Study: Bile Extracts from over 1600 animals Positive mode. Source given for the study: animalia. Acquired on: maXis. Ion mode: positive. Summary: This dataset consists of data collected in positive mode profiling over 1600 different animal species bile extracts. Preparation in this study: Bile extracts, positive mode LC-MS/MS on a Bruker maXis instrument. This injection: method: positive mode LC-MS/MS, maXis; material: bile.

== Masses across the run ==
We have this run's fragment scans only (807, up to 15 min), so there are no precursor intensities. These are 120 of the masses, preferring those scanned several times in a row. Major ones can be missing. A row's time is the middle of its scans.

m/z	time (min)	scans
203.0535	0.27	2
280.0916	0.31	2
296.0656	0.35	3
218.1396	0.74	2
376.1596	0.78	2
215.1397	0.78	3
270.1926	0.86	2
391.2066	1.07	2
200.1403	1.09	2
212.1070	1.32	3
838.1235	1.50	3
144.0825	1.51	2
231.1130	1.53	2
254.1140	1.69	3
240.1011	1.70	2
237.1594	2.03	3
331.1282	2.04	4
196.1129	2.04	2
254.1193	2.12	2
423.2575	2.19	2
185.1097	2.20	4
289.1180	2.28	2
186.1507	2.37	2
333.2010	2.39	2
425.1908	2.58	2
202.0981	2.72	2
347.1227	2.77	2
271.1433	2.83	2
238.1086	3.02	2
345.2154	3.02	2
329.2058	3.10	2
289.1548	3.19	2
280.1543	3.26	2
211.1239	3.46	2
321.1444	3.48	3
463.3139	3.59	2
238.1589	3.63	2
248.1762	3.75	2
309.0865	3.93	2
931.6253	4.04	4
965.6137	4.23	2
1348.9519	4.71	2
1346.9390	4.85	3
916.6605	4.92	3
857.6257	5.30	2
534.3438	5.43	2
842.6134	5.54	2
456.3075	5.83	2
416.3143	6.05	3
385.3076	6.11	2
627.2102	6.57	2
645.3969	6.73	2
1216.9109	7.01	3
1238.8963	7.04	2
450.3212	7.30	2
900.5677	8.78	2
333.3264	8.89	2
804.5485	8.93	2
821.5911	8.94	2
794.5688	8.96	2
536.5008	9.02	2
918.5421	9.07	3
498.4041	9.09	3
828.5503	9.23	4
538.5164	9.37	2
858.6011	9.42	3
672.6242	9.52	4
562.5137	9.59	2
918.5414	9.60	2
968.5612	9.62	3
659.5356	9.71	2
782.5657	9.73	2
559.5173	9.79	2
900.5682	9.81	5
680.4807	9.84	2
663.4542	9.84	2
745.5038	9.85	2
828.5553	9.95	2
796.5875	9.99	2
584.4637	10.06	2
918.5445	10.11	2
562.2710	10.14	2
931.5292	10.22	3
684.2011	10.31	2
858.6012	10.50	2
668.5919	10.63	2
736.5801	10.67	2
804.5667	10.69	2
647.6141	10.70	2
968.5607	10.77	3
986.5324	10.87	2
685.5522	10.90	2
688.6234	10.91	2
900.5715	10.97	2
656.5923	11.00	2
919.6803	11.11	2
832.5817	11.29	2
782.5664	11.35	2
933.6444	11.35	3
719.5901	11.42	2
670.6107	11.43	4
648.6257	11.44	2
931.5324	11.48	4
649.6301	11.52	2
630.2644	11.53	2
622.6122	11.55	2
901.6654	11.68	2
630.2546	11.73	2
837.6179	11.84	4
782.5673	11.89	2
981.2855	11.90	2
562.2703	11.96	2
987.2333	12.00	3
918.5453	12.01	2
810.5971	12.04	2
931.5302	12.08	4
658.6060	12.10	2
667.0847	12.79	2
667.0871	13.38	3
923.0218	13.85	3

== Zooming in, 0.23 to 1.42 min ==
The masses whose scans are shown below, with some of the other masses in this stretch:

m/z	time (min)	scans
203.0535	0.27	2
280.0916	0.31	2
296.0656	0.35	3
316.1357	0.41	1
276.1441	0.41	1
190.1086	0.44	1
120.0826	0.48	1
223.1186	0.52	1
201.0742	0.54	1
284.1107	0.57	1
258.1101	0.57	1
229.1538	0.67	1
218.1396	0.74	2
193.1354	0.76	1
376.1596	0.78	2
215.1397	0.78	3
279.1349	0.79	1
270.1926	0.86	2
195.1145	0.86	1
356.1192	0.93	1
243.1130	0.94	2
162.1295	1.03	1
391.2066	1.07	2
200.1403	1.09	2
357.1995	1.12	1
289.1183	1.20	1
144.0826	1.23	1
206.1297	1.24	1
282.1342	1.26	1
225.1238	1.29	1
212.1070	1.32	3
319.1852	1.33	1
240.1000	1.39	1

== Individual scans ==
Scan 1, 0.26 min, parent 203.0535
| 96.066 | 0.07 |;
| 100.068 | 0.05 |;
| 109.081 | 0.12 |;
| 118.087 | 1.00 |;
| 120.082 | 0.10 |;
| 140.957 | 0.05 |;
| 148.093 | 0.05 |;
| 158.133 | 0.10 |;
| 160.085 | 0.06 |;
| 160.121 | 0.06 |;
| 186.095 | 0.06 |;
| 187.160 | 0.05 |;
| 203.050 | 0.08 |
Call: Unknown.

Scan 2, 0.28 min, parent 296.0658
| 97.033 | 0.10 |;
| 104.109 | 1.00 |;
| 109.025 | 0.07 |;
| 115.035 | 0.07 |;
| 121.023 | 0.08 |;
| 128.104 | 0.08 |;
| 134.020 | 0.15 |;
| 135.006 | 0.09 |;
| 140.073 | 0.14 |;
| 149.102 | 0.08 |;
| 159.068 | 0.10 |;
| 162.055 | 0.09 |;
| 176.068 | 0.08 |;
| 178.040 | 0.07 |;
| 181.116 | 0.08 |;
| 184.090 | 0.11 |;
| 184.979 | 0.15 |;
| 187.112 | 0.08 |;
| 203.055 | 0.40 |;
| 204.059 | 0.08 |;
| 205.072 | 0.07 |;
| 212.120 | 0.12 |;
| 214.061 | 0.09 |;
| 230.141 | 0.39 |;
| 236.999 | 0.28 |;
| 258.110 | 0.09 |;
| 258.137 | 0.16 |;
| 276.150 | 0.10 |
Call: Best ion formula, uncertain: C8H20KNO6P+. A better scan would help confirm this. Much of the strong signal is not assigned to this ion.

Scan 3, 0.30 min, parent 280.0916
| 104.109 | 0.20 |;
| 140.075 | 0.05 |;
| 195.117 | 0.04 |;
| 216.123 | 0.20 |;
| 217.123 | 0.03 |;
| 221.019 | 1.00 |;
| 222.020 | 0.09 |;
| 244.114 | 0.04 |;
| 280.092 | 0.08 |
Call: [M+Na]+ of C8H20NO6P, probably Glycero-3-phosphocholine, C[N+](C)(C)CCOP(=O)([O-])OCC(O)CO. Confidence 0.89.
Structure candidates for C8H20NO6P [M+Na]+, most likely first: 89% Glycero-3-phosphocholine, C[N+](C)(C)CCOP(=O)([O-])OCC(O)CO; 11% none of these
Annotated peaks: 280.092 C8H20NNaO6P+ (precursor); 221.019 C5H11NaO6P+ from *CCOP(=O)([O-])OCC(O)CO

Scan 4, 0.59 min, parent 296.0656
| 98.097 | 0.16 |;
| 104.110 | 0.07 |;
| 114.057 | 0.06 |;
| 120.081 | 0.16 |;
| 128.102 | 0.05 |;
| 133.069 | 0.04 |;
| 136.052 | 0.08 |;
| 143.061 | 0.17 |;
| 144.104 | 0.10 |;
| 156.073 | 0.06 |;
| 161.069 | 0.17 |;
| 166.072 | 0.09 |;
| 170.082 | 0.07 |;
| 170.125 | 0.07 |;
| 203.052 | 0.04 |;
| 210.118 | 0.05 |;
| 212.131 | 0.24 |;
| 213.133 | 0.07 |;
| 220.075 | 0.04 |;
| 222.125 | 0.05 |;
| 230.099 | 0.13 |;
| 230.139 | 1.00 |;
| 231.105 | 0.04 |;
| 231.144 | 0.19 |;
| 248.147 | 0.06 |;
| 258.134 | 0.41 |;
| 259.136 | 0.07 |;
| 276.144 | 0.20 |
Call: This mass peaks at the same time as that of scan 3, and together they fit one molecule, C8H20NO6P, as [M+Na]+ there and [M+K]+ here. So this ion is probably C8H20KNO6P+.

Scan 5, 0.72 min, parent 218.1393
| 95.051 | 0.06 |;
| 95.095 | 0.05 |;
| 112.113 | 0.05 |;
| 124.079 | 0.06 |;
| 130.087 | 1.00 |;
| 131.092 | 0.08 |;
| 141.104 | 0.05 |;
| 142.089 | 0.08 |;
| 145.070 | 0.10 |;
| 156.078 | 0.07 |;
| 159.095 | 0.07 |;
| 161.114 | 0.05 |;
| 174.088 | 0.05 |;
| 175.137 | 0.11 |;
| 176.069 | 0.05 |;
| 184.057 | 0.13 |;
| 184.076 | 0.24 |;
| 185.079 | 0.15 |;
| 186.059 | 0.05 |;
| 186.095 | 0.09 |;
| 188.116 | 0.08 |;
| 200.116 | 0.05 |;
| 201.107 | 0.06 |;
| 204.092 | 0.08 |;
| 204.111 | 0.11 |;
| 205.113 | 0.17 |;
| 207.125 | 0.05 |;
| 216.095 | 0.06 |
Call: Best ion formula, uncertain: C10H20NO4+. Confidence 0.79.
Annotated peaks: 130.087 C6H12NO2+ (loss of C4H8O2); 112.113 C7H14N+; 95.051 C6H7O+

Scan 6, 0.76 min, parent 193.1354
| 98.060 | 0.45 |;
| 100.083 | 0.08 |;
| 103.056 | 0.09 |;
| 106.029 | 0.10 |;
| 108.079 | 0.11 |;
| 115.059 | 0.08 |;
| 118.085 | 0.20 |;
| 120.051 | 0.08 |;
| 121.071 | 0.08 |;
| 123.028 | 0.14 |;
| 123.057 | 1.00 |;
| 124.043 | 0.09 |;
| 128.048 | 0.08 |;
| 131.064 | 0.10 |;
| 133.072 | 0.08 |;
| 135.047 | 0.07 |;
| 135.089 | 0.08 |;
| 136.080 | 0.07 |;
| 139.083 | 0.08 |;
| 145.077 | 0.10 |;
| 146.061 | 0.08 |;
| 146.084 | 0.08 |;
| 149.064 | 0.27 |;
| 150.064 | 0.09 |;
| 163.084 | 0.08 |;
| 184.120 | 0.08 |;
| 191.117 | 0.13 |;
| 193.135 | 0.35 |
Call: Low-mass fragments fit 103.056 C8H7+.

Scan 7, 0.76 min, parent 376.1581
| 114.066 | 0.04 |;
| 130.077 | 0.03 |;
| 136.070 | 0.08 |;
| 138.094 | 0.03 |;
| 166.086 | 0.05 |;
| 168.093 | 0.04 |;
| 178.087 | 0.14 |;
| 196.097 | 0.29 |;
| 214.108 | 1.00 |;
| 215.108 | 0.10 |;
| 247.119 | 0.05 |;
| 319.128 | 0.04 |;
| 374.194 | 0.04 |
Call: Ion C16H26NO9+, likely [M+H]+ of C16H25NO9; structure open. Confidence 0.88.
Annotated peaks: 247.119 C11H19O6+; 215.108 C14H15O2+; 214.108 C10H16NO4+; 196.097 C10H14NO3+; 178.087 C10H12NO2+; 166.086 C9H12NO2+

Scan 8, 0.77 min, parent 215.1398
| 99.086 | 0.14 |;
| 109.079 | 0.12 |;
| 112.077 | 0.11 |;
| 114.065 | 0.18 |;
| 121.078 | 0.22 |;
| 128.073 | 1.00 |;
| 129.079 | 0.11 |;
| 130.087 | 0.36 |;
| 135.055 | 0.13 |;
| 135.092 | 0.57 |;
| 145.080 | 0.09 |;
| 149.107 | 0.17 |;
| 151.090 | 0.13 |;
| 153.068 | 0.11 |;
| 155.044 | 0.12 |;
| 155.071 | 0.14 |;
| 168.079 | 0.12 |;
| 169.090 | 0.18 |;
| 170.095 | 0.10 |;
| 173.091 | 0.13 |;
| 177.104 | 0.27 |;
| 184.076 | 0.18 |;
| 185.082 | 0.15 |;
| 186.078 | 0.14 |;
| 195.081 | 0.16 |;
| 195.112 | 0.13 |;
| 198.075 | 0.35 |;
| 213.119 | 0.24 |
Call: Low-mass fragments fit 112.077 C6H10NO+.

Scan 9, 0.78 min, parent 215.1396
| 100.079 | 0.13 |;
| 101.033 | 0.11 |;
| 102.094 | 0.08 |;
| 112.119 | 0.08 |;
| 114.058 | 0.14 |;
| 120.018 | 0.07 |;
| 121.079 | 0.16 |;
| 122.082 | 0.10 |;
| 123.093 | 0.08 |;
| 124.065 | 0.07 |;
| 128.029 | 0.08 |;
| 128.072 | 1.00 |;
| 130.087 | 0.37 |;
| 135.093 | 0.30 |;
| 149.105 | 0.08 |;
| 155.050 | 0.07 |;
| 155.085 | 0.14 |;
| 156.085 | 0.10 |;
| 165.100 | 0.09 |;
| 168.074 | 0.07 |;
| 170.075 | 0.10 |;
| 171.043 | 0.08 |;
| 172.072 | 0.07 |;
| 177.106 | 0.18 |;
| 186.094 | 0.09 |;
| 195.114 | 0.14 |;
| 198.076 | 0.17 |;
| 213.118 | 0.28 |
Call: Low-mass fragments fit 128.072 C6H10NO2+, 123.093 C7H11N2+, 122.082 C4H12NO3+. Tentative formulas, best first: C10H19N2O3+, score 0.18.

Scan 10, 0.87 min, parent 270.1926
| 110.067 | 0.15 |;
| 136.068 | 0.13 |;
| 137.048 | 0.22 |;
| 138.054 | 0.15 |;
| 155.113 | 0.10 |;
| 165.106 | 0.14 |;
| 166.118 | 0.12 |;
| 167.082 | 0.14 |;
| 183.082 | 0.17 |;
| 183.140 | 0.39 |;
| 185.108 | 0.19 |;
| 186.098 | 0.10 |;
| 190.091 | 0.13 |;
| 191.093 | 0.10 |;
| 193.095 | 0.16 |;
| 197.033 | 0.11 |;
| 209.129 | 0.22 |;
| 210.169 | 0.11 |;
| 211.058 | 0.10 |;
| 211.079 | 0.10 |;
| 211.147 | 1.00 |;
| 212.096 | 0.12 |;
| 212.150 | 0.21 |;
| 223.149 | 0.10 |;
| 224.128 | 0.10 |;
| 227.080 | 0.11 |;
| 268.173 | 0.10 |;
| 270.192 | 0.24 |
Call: Tentatively cyclo(L-Leu-Arg), CC(C)CC1NC(=O)C(CCCNC(=N)N)NC1=O or a related isomer (C12H23N5O2, [M+H]+). Confidence 0.57. Likely class: Carboxylic acids and derivatives. A better scan would help confirm this.
Annotated peaks: 270.192 C12H24N5O2+ (precursor); 211.147 C11H19N2O2+ (loss of CH5N3); 209.129 C11H17N2O2+ (loss of CH7N3); 167.082 C8H11N2O2+

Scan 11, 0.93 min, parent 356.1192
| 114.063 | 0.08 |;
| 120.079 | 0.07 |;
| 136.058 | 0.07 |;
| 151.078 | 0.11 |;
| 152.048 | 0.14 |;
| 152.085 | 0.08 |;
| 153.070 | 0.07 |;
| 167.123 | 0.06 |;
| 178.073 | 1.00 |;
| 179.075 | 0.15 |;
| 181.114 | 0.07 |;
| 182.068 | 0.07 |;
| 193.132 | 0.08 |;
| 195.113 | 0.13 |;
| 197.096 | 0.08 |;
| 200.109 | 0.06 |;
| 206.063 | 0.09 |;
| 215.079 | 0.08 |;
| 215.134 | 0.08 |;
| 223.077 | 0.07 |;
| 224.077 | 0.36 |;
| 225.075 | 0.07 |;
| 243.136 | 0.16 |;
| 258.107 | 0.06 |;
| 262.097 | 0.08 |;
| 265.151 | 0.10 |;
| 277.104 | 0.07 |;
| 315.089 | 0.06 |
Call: Ion C13H18N5O7+, likely [M+H]+ of C13H17N5O7; structure open. Confidence 0.72.
Structure candidates for C13H17N5O7 [M+H]+, most likely first: 40% CC(Nc1nc(O)c2ncn(C3OC(CO)C(O)C3O)c2n1)C(=O)O; 5% Asperopterin A, Cn1c(=O)c(COC2OC(CO)C(O)C2O)nc2c(O)nc(=N)[nH]c21; 55% none of these
Annotated peaks: 262.097 C11H12N5O3+ (loss of C2H6O4); 215.079 C7H11N4O4+; 195.113 C10H15N2O2+

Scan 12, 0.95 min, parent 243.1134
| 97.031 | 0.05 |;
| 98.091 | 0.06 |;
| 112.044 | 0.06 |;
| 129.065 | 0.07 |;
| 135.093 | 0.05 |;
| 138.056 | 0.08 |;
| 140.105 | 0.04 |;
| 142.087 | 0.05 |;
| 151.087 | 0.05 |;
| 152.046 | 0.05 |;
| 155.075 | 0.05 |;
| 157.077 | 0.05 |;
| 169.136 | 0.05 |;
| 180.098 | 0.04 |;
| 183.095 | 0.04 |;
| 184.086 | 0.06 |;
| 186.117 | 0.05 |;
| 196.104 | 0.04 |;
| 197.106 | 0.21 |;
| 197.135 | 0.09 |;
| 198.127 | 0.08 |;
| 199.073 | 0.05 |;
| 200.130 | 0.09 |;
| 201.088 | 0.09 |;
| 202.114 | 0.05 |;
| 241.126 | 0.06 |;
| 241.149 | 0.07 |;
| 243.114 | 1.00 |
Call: Best ion formula, uncertain: C14H15N2O2+. A better scan would help confirm this.

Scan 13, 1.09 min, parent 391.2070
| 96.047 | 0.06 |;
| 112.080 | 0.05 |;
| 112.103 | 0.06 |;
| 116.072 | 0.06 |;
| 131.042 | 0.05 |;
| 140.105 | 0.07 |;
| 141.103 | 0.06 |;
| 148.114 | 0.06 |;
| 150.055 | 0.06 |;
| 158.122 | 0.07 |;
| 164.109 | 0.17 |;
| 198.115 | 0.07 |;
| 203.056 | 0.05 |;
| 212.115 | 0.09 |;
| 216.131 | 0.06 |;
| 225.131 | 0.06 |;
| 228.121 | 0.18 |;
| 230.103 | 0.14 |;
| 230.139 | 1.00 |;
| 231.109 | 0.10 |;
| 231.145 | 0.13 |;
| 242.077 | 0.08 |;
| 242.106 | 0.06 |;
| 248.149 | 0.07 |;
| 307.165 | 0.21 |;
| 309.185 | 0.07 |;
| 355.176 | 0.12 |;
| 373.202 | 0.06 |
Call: Low-mass fragments fit 148.114 C10H14N+, 116.072 C5H10NO2+.

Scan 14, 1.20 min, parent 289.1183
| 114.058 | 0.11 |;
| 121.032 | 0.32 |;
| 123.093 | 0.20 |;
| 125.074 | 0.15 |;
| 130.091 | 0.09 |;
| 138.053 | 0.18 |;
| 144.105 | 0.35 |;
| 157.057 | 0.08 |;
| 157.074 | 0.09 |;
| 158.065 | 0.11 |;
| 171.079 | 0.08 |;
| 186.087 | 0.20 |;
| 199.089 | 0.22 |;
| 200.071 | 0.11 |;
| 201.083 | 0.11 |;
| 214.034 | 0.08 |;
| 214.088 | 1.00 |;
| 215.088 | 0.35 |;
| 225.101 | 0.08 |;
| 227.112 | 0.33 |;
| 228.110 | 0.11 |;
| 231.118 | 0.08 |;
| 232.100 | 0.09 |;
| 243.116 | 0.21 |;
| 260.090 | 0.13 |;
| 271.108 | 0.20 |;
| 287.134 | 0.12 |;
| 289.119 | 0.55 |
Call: Ion C15H17N2O4+, likely [M+H]+ of C15H16N2O4; structure open.

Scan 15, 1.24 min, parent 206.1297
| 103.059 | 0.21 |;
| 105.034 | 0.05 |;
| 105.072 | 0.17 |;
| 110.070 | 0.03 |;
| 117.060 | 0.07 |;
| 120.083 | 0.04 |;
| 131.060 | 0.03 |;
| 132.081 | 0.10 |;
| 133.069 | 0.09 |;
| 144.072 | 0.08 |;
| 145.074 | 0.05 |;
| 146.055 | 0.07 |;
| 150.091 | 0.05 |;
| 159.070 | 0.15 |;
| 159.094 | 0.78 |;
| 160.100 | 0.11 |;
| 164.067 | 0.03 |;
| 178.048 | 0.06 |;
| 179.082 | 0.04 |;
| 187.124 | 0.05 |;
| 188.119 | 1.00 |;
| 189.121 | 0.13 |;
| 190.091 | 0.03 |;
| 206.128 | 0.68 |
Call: Tentative formulas, best first: C11H16N3O+, score 0.68. The first would be C11H15N3O as [M+H]+. If C11H16N3O+: peaks explained: 188.119 C11H14N3+, 159.094 C10H11N2+, 150.091 C9H12NO+, 132.081 C9H10N+, 105.072 C8H9+, 105.034 C7H5O+.

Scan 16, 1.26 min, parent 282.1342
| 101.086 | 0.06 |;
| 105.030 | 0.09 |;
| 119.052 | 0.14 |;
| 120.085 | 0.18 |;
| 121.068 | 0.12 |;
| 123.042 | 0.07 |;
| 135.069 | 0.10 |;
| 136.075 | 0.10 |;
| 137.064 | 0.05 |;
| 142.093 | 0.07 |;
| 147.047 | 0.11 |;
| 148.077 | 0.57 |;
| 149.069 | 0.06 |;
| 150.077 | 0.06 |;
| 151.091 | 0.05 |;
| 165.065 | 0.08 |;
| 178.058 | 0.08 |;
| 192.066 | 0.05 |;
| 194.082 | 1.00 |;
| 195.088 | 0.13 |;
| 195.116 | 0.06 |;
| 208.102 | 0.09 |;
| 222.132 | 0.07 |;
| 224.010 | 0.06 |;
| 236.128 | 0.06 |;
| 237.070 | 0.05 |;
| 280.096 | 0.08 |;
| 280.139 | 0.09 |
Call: Ion C14H20NO5+, likely [M+H]+ of C14H19NO5; structure open. Confidence 0.80.
Structure candidates for C14H19NO5 [M+H]+, most likely first: 14% CC(C)OCC(=O)NC(Cc1ccc(O)cc1)C(=O)O; 4% CC(C)(C)OC(=O)NC(Cc1ccc(O)cc1)C(=O)O; 82% none of these
Annotated peaks: 236.128 C13H18NO3+ (loss of CH2O2); 194.082 C10H12NO3+ (loss of C4H8O2); 192.066 C10H10NO3+ (loss of C4H10O2); 150.077 C5H12NO4+; 148.077 C9H10NO+; 136.075 C8H10NO+

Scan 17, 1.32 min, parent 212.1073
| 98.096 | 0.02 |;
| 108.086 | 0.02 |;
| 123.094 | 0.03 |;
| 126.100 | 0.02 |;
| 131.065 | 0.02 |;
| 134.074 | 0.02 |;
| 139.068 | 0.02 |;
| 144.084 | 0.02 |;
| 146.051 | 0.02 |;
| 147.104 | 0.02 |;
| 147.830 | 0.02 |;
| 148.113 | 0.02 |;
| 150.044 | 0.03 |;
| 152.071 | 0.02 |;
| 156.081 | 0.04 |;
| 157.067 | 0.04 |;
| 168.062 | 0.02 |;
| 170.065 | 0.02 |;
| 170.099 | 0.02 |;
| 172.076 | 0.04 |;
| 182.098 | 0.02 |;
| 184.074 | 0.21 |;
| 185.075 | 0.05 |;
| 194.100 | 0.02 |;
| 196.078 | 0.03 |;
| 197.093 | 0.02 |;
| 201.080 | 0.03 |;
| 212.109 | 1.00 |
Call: Neutral losses: C2H2O to 170.099. Low-mass fragments fit 148.113 C10H14N+.

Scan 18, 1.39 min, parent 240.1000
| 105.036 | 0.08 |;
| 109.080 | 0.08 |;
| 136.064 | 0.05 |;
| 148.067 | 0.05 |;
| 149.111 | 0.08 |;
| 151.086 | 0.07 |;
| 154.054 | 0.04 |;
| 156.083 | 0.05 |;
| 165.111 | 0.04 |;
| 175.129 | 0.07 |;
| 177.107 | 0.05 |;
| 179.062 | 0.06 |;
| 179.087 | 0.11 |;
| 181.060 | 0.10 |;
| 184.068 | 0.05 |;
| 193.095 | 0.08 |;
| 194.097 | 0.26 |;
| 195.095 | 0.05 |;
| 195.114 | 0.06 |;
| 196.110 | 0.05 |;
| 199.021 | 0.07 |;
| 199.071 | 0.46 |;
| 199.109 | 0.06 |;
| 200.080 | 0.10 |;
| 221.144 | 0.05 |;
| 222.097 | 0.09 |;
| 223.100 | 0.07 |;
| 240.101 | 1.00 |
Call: Neutral losses: CH2O2 to 194.097. Low-mass fragments fit 156.083 C11H10N+.

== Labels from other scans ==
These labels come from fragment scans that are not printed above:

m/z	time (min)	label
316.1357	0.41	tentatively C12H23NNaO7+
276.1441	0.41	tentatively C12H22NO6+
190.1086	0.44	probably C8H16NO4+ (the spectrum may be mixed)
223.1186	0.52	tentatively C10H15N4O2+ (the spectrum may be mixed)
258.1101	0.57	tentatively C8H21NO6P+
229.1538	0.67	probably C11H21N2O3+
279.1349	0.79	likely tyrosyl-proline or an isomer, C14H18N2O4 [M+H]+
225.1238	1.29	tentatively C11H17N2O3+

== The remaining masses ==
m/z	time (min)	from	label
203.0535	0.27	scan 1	unlabelled
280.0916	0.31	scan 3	likely Glycero-3-phosphocholine, C8H20NO6P [M+Na]+
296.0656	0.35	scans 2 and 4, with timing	probably [M+K]+ of the molecule that gives 280.0916 (likely Glycero-3-phosphocholine)
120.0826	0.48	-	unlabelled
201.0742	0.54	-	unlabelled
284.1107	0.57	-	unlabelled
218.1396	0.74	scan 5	tentatively C10H20NO4+
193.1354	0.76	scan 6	unlabelled
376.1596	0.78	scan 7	probably C16H25NO9 [M+H]+
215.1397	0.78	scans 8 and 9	unlabelled
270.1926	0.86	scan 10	tentatively cyclo(L-Leu-Arg) or an isomer, C12H23N5O2 [M+H]+
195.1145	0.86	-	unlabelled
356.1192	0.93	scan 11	probably C13H17N5O7 [M+H]+
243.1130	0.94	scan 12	tentatively C14H15N2O2+
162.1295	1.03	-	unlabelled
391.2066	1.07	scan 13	unlabelled
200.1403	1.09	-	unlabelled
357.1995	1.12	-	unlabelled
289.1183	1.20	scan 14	probably C15H16N2O4 [M+H]+
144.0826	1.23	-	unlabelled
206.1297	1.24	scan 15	unlabelled
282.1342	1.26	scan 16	probably C14H19NO5 [M+H]+
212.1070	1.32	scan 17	unlabelled
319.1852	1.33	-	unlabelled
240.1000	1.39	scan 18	unlabelled

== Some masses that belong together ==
- At 0.31 min, 2 masses probably come from one molecule, likely Glycero-3-phosphocholine (C8H20NO6P): 280.0916 [M+Na]+ and 296.0656 [M+K]+.